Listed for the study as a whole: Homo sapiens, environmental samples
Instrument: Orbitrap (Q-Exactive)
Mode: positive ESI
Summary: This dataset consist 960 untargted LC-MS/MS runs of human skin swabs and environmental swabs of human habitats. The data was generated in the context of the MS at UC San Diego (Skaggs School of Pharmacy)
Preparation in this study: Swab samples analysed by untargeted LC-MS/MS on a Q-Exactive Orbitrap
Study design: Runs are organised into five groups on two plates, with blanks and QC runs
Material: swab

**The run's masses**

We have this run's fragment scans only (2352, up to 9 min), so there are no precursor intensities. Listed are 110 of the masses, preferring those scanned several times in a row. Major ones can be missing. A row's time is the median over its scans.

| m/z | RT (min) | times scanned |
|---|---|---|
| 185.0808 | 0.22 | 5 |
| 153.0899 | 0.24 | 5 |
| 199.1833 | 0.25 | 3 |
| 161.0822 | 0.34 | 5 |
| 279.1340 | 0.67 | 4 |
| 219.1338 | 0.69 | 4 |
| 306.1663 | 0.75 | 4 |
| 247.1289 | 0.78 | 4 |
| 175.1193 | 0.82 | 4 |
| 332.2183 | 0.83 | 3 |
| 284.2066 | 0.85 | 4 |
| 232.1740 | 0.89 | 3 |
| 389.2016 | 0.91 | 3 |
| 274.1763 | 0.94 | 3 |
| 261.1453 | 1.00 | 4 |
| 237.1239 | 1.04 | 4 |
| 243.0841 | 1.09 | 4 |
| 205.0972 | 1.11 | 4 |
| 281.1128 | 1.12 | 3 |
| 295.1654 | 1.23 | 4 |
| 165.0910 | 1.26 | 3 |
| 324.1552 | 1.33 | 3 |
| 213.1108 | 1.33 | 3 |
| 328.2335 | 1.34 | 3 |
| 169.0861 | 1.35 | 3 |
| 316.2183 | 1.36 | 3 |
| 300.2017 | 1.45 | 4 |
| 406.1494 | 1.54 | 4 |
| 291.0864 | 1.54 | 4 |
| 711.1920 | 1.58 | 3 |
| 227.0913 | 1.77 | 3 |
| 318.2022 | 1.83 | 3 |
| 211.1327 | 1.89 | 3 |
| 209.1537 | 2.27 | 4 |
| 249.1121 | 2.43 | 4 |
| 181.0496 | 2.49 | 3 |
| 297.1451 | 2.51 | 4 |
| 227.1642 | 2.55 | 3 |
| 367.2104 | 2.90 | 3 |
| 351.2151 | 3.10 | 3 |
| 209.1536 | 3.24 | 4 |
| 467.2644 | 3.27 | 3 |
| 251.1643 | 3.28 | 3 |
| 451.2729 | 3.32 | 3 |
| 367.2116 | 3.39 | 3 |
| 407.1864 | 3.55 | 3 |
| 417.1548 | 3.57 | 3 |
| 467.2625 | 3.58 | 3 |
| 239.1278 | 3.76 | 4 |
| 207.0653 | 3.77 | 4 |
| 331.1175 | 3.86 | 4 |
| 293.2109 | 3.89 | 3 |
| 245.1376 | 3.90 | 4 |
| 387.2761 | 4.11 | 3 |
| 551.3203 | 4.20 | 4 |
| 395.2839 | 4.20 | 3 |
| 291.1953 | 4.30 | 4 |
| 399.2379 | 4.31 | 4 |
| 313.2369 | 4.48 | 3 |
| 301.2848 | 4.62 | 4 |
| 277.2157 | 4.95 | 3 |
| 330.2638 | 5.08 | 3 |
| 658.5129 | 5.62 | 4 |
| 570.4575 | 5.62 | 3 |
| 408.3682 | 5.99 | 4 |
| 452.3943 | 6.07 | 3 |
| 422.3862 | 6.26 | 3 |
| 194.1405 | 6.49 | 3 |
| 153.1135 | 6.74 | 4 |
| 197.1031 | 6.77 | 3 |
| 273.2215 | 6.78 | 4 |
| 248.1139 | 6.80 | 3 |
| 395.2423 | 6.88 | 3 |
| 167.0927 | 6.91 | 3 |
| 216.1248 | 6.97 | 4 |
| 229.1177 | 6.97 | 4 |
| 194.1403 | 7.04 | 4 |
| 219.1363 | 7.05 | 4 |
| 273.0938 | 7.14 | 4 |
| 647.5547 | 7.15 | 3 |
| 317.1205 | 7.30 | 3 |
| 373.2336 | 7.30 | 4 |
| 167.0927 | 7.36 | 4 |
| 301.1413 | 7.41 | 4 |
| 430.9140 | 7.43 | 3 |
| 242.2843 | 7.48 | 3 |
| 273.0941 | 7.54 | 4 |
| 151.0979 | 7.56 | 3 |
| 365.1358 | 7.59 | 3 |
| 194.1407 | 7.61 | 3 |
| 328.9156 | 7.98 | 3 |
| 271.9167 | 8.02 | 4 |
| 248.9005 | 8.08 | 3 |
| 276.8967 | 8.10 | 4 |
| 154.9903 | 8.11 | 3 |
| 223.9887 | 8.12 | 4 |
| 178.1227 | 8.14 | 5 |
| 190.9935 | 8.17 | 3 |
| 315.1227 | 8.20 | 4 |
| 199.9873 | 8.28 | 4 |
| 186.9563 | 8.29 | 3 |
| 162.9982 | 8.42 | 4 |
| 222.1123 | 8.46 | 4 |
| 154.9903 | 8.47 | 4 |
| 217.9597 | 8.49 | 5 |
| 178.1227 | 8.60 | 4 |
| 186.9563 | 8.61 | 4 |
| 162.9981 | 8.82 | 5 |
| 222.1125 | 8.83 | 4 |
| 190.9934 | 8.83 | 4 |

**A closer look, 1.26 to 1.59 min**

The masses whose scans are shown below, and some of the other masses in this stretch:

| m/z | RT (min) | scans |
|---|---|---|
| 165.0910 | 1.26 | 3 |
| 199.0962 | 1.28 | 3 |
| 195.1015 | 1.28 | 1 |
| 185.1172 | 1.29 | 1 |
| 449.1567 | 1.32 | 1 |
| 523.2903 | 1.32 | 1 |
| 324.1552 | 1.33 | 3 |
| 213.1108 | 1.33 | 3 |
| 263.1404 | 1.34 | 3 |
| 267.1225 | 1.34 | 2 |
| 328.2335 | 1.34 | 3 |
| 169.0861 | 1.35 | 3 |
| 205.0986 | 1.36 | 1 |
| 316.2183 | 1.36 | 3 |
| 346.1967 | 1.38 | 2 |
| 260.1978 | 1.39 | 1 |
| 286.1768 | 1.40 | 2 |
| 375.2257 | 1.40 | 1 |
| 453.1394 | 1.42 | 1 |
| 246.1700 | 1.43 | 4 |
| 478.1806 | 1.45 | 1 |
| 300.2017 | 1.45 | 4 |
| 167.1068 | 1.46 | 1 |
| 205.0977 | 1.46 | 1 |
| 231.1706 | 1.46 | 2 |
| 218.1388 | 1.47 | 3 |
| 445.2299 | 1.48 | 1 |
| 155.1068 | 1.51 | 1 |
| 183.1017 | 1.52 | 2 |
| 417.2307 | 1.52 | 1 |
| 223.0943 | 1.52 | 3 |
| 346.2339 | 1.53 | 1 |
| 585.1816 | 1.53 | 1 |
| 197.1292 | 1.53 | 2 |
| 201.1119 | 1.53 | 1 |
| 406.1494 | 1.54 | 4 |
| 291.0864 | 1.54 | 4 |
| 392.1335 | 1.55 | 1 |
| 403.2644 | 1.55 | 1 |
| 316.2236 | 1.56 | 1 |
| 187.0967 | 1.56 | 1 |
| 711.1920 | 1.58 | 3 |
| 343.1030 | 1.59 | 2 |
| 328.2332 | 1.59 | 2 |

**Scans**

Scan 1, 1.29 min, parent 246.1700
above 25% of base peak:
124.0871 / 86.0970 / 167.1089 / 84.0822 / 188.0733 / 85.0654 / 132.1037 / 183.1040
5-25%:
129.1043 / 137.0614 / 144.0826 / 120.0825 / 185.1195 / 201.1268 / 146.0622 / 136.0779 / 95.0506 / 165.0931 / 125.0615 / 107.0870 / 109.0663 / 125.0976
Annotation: Best ion formula, uncertain: C12H24NO4+. Much of the strong signal is not assigned to this ion.

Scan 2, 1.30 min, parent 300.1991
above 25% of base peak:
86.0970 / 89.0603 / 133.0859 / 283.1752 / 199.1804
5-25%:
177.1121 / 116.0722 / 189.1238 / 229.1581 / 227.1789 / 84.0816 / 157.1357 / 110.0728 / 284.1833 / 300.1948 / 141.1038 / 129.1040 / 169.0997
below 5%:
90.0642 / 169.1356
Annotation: Fragments with one fitting formula: 89.0603 C4H9O2+, 86.0970 C5H12N+, 84.0816 C5H10N+. Often a marker: 89.0603 (polyethylene glycol unit), 86.0970 (leucine or isoleucine immonium); isomers are possible. No confident formula. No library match.

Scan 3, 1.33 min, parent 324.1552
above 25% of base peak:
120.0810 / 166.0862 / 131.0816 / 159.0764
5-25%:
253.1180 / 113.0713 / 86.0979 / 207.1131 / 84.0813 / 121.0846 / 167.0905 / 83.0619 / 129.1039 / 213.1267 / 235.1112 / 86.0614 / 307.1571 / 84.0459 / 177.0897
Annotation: [M+H]+ of C15H21N3O5; probably Ala-Ser-Phe, CC(N)C(=O)NC(CO)C(=O)NC(Cc1ccccc1)C(=O)O or a near isomer. (p = 0.75).
Peak assignments: m/z 253.1180 C12H17N2O4+ loss of C3H5NO; m/z 207.1131 C11H15N2O2+; m/z 166.0862 C9H12NO2+; m/z 159.0764 C6H11N2O3+; m/z 131.0816 C5H11N2O2+; m/z 120.0810 C8H10N+; m/z 113.0713 C5H9N2O+; m/z 84.0813 C5H10N+

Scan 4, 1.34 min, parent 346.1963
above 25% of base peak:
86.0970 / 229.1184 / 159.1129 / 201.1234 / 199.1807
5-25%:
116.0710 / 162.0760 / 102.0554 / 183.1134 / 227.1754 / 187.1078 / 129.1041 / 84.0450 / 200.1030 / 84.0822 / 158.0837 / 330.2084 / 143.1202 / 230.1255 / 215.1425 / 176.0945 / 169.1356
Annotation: Likely formula C15H27N3O6 ([M+H]+, ion C15H28N3O6+). (p = 0.94).
Peak assignments: m/z 229.1184 C10H17N2O4+; m/z 227.1754 C12H23N2O2+; m/z 201.1234 C9H17N2O3+; m/z 200.1030 C8H14N3O3+; m/z 199.1807 C11H23N2O+; m/z 187.1078 C8H15N2O3+; m/z 183.1134 C9H15N2O2+; m/z 162.0760 C6H12NO4+; m/z 159.1129 C7H15N2O2+; m/z 158.0837 C10H10N2+•; m/z 116.0710 C5H10NO2+; m/z 102.0554 C4H8NO2+; m/z 86.0970 C5H12N+; m/z 84.0450 C4H6NO+
Structure candidates for C15H27N3O6 [M+H]+, most likely first: Leu-Asp-Val, CC(C)CC(N)C(=O)NC(CC(=O)O)C(=O)NC(C(=O)O)C(C)C: 0.16; Ile-Asp-Val, CCC(C)C(N)C(=O)NC(CC(=O)O)C(=O)NC(C(=O)O)C(C)C: 0.06; Glu-Val-Val, CC(C)C(NC(=O)C(NC(=O)C(N)CCC(=O)O)C(C)C)C(=O)O: 0.05; Asp-Leu-Val, CC(C)CC(NC(=O)C(N)CC(=O)O)C(=O)NC(C(=O)O)C(C)C: 0.04; other: 0.69

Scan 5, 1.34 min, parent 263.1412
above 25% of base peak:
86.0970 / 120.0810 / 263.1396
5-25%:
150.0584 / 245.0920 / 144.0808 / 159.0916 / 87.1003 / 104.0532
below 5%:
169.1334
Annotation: [M+H]+ of C11H22N2O3S; probably Leu-met, CSCCC(NC(=O)C(N)CC(C)C)C(=O)O or a near isomer. (p = 0.72).
Peak assignments: m/z 263.1396 C11H23N2O3S+ precursor; m/z 169.1334 C9H17N2O+ loss of C2H6O2S; m/z 159.0916 C10H11N2+; m/z 150.0584 C5H12NO2S+; m/z 144.0808 C10H10N+; m/z 120.0810 C8H10N+; m/z 104.0532 C4H10NS+; m/z 86.0970 C5H12N+
Structure candidates for C11H22N2O3S [M+H]+, most likely first: Leu-met, CSCCC(NC(=O)C(N)CC(C)C)C(=O)O: 0.38; H-Ile-Met-OH, CCC(C)C(N)C(=O)NC(CCSC)C(=O)O: 0.06; other: 0.56

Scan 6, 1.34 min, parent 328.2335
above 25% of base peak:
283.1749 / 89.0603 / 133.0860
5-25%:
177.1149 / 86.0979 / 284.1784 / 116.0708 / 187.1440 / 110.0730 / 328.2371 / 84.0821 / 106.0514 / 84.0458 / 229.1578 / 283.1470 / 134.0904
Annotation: Best ion formula, uncertain: C14H34NO7+. (p = 0.90).
Peak assignments: m/z 328.2371 C14H34NO7+ precursor; m/z 283.1749 C12H27O7+ loss of C2H7N; m/z 177.1149 C11H15NO+•; m/z 133.0860 C6H13O3+; m/z 89.0603 C4H9O2+

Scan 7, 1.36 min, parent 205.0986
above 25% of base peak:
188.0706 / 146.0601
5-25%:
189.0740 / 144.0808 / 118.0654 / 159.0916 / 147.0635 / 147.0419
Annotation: [M+H]+ of C11H12N2O2, probably Tryptophan, NC(Cc1c[nH]c2ccccc12)C(=O)O. (p = 0.84).
Peak assignments: m/z 188.0706 C11H10NO2+ loss of NH3; m/z 159.0916 C10H11N2+ tryptophan immonium; m/z 146.0601 C9H8NO+ loss of C2H5NO; m/z 144.0808 C10H10N+ loss of CH3NO2; m/z 118.0654 C8H8N+ (*c1c[nH]c2ccccc12)
Structure candidates for C11H12N2O2 [M+H]+, most likely first: Tryptophan, NC(Cc1c[nH]c2ccccc12)C(=O)O: 0.84; other: 0.16

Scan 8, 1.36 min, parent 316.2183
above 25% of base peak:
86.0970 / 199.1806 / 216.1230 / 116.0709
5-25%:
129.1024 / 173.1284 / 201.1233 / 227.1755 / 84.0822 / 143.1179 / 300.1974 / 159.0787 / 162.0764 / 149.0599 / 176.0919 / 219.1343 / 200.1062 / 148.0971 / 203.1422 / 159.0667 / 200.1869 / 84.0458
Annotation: Fragments with one fitting formula: 129.1024 C6H13N2O+, 116.0709 C5H10NO2+, 86.0970 C5H12N+. Often a marker: 86.0970 (leucine or isoleucine immonium); isomers are possible. No confident formula. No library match.

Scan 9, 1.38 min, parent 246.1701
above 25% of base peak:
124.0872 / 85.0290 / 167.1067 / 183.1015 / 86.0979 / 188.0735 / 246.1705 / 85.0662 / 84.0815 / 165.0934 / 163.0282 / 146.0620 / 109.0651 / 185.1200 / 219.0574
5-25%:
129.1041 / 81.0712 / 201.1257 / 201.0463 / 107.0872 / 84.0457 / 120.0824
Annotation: Best ion formula, uncertain: C12H24NO4+.

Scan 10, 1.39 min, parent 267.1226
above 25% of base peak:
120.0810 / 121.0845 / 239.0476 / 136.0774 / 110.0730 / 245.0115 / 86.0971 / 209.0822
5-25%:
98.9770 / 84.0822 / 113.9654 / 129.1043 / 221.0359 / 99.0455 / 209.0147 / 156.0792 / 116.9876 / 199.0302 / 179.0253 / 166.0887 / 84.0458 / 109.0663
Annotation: Fragments with one fitting formula: 120.0810 C8H10N+, 86.0971 C5H12N+. Often a marker: 120.0810 (phenylalanine immonium), 86.0971 (leucine or isoleucine immonium); isomers are possible. No confident formula. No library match.

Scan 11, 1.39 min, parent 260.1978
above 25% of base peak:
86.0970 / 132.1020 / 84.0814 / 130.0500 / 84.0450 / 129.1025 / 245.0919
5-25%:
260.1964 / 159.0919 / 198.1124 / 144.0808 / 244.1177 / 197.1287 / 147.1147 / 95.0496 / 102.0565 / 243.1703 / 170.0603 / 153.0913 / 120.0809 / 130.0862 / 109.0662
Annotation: Likely formula C12H25N3O3 ([M+H]+, ion C12H26N3O3+). (p = 0.80).
Peak assignments: m/z 260.1964 C12H26N3O3+ precursor; m/z 243.1703 C12H23N2O3+ loss of NH3; m/z 197.1287 C10H17N2O2+; m/z 153.0913 C9H13O2+; m/z 132.1020 C6H14NO2+; m/z 130.0862 C6H12NO2+; m/z 130.0500 C5H8NO3+; m/z 129.1025 C6H13N2O+; m/z 120.0809 C8H10N+; m/z 95.0496 C6H7O+; m/z 86.0970 C5H12N+; m/z 84.0814 C5H10N+; m/z 84.0450 C4H6NO+

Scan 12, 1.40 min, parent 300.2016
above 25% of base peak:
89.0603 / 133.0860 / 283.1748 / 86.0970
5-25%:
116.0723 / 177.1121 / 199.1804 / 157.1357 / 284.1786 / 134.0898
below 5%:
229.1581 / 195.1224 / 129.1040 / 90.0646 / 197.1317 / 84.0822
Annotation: The ion is C12H30NO7+. (p = 1.00).
Peak assignments: m/z 283.1748 C12H27O7+ loss of NH3; m/z 195.1224 C8H19O5+; m/z 133.0860 C6H13O3+; m/z 89.0603 C4H9O2+

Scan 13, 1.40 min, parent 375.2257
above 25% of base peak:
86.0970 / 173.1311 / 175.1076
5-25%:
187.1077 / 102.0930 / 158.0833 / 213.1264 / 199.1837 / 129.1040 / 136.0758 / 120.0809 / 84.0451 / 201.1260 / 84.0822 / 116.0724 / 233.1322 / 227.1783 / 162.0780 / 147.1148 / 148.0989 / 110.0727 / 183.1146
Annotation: Fragments with one fitting formula: 136.0758 C8H10NO+, 120.0809 C8H10N+, 86.0970 C5H12N+, 84.0451 C4H6NO+. Often a marker: 136.0758 (tyrosine immonium), 120.0809 (phenylalanine immonium), 86.0970 (leucine or isoleucine immonium); isomers are possible. No confident formula. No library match.

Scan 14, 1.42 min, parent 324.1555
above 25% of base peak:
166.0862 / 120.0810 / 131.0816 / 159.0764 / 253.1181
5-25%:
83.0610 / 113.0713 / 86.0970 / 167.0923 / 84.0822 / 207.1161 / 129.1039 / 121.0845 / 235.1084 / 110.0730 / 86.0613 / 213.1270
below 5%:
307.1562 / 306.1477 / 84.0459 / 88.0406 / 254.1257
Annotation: [M+H]+ of C15H21N3O5; probably Ala-Ser-Phe, CC(N)C(=O)NC(CO)C(=O)NC(Cc1ccccc1)C(=O)O or a near isomer. (p = 0.75).
Peak assignments: m/z 253.1181 C12H17N2O4+ loss of C3H5NO; m/z 235.1084 C12H15N2O3+ loss of C3H7NO2; m/z 166.0862 C9H12NO2+; m/z 159.0764 C6H11N2O3+; m/z 131.0816 C5H11N2O2+; m/z 120.0810 C8H10N+; m/z 113.0713 C5H9N2O+; m/z 86.0970 C5H12N+; m/z 83.0610 C4H7N2+

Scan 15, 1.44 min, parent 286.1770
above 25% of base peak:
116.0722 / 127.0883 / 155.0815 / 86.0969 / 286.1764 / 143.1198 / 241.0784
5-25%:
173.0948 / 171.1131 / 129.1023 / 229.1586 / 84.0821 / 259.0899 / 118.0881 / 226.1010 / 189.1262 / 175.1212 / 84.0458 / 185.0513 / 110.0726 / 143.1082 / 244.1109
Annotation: Likely formula C13H23N3O4 ([M+H]+, ion C13H24N3O4+). Much of the strong signal is not assigned to this ion.

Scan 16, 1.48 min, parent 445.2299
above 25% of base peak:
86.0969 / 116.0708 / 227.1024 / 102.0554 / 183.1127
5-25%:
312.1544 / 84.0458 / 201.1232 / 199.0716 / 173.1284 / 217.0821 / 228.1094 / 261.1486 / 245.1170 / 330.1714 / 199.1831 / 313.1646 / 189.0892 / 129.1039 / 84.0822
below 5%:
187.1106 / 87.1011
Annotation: Likely formula C19H32N4O8 ([M+H]+, ion C19H33N4O8+). (p = 0.97).
Peak assignments: m/z 312.1544 C14H22N3O5+; m/z 261.1486 C16H21O3+; m/z 227.1024 C10H15N2O4+; m/z 217.0821 C8H13N2O5+; m/z 201.1232 C9H17N2O3+; m/z 199.0716 C8H11N2O4+; m/z 183.1127 C9H15N2O2+; m/z 173.1284 C8H17N2O2+; m/z 116.0708 C5H10NO2+; m/z 102.0554 C4H8NO2+; m/z 86.0969 C5H12N+

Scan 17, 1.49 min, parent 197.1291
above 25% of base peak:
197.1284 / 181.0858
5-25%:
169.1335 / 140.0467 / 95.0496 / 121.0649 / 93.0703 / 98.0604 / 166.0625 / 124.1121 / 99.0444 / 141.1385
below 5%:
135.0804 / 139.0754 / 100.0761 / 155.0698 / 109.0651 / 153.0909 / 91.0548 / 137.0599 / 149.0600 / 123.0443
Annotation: Best ion formula, uncertain: C10H17N2O2+.

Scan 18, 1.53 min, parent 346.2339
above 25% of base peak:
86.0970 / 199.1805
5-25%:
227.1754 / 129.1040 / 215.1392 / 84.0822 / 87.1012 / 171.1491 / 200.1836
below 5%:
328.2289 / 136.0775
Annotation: Tentatively Leu-Leu-Thr, CC(C)CC(N)C(=O)NC(CC(C)C)C(=O)NC(C(=O)O)C(C)O or a related isomer (C16H31N3O5, [M+H]+). (p = 0.50).
Peak assignments: m/z 227.1754 C12H23N2O2+; m/z 215.1392 C10H19N2O3+; m/z 199.1805 C11H23N2O+; m/z 171.1491 C9H19N2O+; m/z 86.0970 C5H12N+

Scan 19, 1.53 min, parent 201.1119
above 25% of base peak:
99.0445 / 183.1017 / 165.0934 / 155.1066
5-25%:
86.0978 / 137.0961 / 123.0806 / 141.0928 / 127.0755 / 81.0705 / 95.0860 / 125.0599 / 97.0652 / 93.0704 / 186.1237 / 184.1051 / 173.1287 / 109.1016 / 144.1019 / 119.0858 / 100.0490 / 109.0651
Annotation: Precursor loses H2O to 183.1017, CH2O2 to 155.1066, CH2O2 + H2O to 137.0961. Fragments with one fitting formula: 127.0755 C7H11O2+, 125.0599 C7H9O2+, 123.0806 C8H11O+, 109.1016 C8H13+, 109.0651 C7H9O+, 99.0445 C5H7O2+, 97.0652 C6H9O+, 95.0860 C7H11+, 93.0704 C7H9+, 81.0705 C6H9+. No confident formula. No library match.

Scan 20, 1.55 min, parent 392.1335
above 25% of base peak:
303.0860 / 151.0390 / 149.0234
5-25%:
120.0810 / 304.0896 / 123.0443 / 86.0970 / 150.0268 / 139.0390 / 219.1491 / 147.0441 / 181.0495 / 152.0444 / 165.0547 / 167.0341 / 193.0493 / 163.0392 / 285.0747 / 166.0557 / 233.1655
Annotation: The ion is C19H22NO8+. (p = 0.96).
Peak assignments: m/z 303.0860 C16H15O6+ loss of C3H7NO2; m/z 285.0747 C16H13O5+; m/z 193.0493 C10H9O4+; m/z 181.0495 C9H9O4+; m/z 167.0341 C8H7O4+; m/z 165.0547 C9H9O3+; m/z 163.0392 C9H7O3+; m/z 151.0390 C8H7O3+; m/z 149.0234 C8H5O3+; m/z 147.0441 C9H7O2+; m/z 139.0390 C7H7O3+; m/z 123.0443 C7H7O2+

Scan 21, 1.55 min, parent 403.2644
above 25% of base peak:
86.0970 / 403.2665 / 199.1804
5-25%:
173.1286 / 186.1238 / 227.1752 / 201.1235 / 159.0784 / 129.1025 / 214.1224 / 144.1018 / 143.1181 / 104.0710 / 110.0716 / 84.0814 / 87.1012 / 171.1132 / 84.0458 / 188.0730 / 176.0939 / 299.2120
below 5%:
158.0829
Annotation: Fragments with one fitting formula: 143.1181 C7H15N2O+, 129.1025 C6H13N2O+, 104.0710 C4H10NO2+, 86.0970 C5H12N+, 84.0814 C5H10N+. Often a marker: 86.0970 (leucine or isoleucine immonium); isomers are possible. No confident formula. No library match.

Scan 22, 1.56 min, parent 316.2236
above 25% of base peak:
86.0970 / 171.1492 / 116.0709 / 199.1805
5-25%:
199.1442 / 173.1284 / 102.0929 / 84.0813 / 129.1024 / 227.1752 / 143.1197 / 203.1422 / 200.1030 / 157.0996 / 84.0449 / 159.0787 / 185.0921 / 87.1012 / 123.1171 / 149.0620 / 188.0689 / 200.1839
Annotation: Likely formula C15H29N3O4 ([M+H]+, ion C15H30N3O4+). (p = 0.96).
Peak assignments: m/z 227.1752 C12H23N2O2+ loss of C3H7NO2; m/z 200.1030 C8H14N3O3+; m/z 199.1805 C11H23N2O+; m/z 199.1442 C10H19N2O2+; m/z 185.0921 C8H13N2O3+; m/z 173.1284 C8H17N2O2+; m/z 171.1492 C9H19N2O+; m/z 129.1024 C6H13N2O+; m/z 123.1171 C9H15+; m/z 116.0709 C5H10NO2+; m/z 86.0970 C5H12N+; m/z 84.0813 C5H10N+; m/z 84.0449 C4H6NO+
Structure candidates for C15H29N3O4 [M+H]+, most likely first: Leu-Leu-Ala, CC(C)CC(N)C(=O)NC(CC(C)C)C(=O)NC(C)C(=O)O: 0.13; Leu-Ile-Ala, CCC(C)C(NC(=O)C(N)CC(C)C)C(=O)NC(C)C(=O)O: 0.06; Ile-Leu-Ala, CCC(C)C(N)C(=O)NC(CC(C)C)C(=O)NC(C)C(=O)O: 0.05; Ile-Ile-Ala, CCC(C)C(N)C(=O)NC(C(=O)NC(C)C(=O)O)C(C)CC: 0.04; other: 0.72

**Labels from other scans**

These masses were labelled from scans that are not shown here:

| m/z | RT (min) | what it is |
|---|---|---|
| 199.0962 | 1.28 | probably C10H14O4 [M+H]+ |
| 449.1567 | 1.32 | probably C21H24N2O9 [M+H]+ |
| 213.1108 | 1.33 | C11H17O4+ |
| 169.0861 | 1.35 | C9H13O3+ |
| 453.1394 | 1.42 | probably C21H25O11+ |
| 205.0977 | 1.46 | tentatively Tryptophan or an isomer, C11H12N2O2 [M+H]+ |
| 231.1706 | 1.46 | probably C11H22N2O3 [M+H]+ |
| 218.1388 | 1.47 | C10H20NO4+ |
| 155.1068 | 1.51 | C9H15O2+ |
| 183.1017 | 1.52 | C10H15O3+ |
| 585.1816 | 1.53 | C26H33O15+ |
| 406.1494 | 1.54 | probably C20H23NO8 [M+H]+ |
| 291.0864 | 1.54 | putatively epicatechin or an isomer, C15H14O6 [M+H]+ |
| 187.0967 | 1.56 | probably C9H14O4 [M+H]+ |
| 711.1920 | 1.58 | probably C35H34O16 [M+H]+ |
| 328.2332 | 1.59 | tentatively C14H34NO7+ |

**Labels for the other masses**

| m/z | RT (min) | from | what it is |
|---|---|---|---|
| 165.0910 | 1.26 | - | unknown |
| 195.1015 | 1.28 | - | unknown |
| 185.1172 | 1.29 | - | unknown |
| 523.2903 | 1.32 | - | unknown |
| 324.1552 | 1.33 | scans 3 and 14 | likely Ala-Ser-Phe or an isomer, C15H21N3O5 [M+H]+ |
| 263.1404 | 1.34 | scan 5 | likely Leu-met or an isomer, C11H22N2O3S [M+H]+ |
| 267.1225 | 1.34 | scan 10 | unknown |
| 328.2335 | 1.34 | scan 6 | tentatively C14H34NO7+ |
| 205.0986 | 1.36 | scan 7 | likely Tryptophan, C11H12N2O2 [M+H]+ |
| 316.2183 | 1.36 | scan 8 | unknown |
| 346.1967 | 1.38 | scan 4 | probably C15H27N3O6 [M+H]+ |
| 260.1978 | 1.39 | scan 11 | probably C12H25N3O3 [M+H]+ |
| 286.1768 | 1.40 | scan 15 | probably C13H23N3O4 [M+H]+ (the spectrum may be mixed) |
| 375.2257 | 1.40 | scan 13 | unknown |
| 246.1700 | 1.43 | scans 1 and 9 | tentatively C12H24NO4+ (the spectrum may be mixed) |
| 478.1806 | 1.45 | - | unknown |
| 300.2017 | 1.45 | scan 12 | C12H30NO7+ |
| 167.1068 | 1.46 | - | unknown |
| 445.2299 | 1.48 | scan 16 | probably C19H32N4O8 [M+H]+ |
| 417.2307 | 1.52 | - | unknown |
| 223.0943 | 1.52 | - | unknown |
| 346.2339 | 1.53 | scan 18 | tentatively Leu-Leu-Thr or an isomer, C16H31N3O5 [M+H]+ |
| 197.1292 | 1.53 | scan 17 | tentatively C10H17N2O2+ |
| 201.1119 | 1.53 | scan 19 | unknown |
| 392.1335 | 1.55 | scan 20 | C19H22NO8+ |
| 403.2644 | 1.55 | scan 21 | unknown |
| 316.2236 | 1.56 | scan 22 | probably C15H29N3O4 [M+H]+ |
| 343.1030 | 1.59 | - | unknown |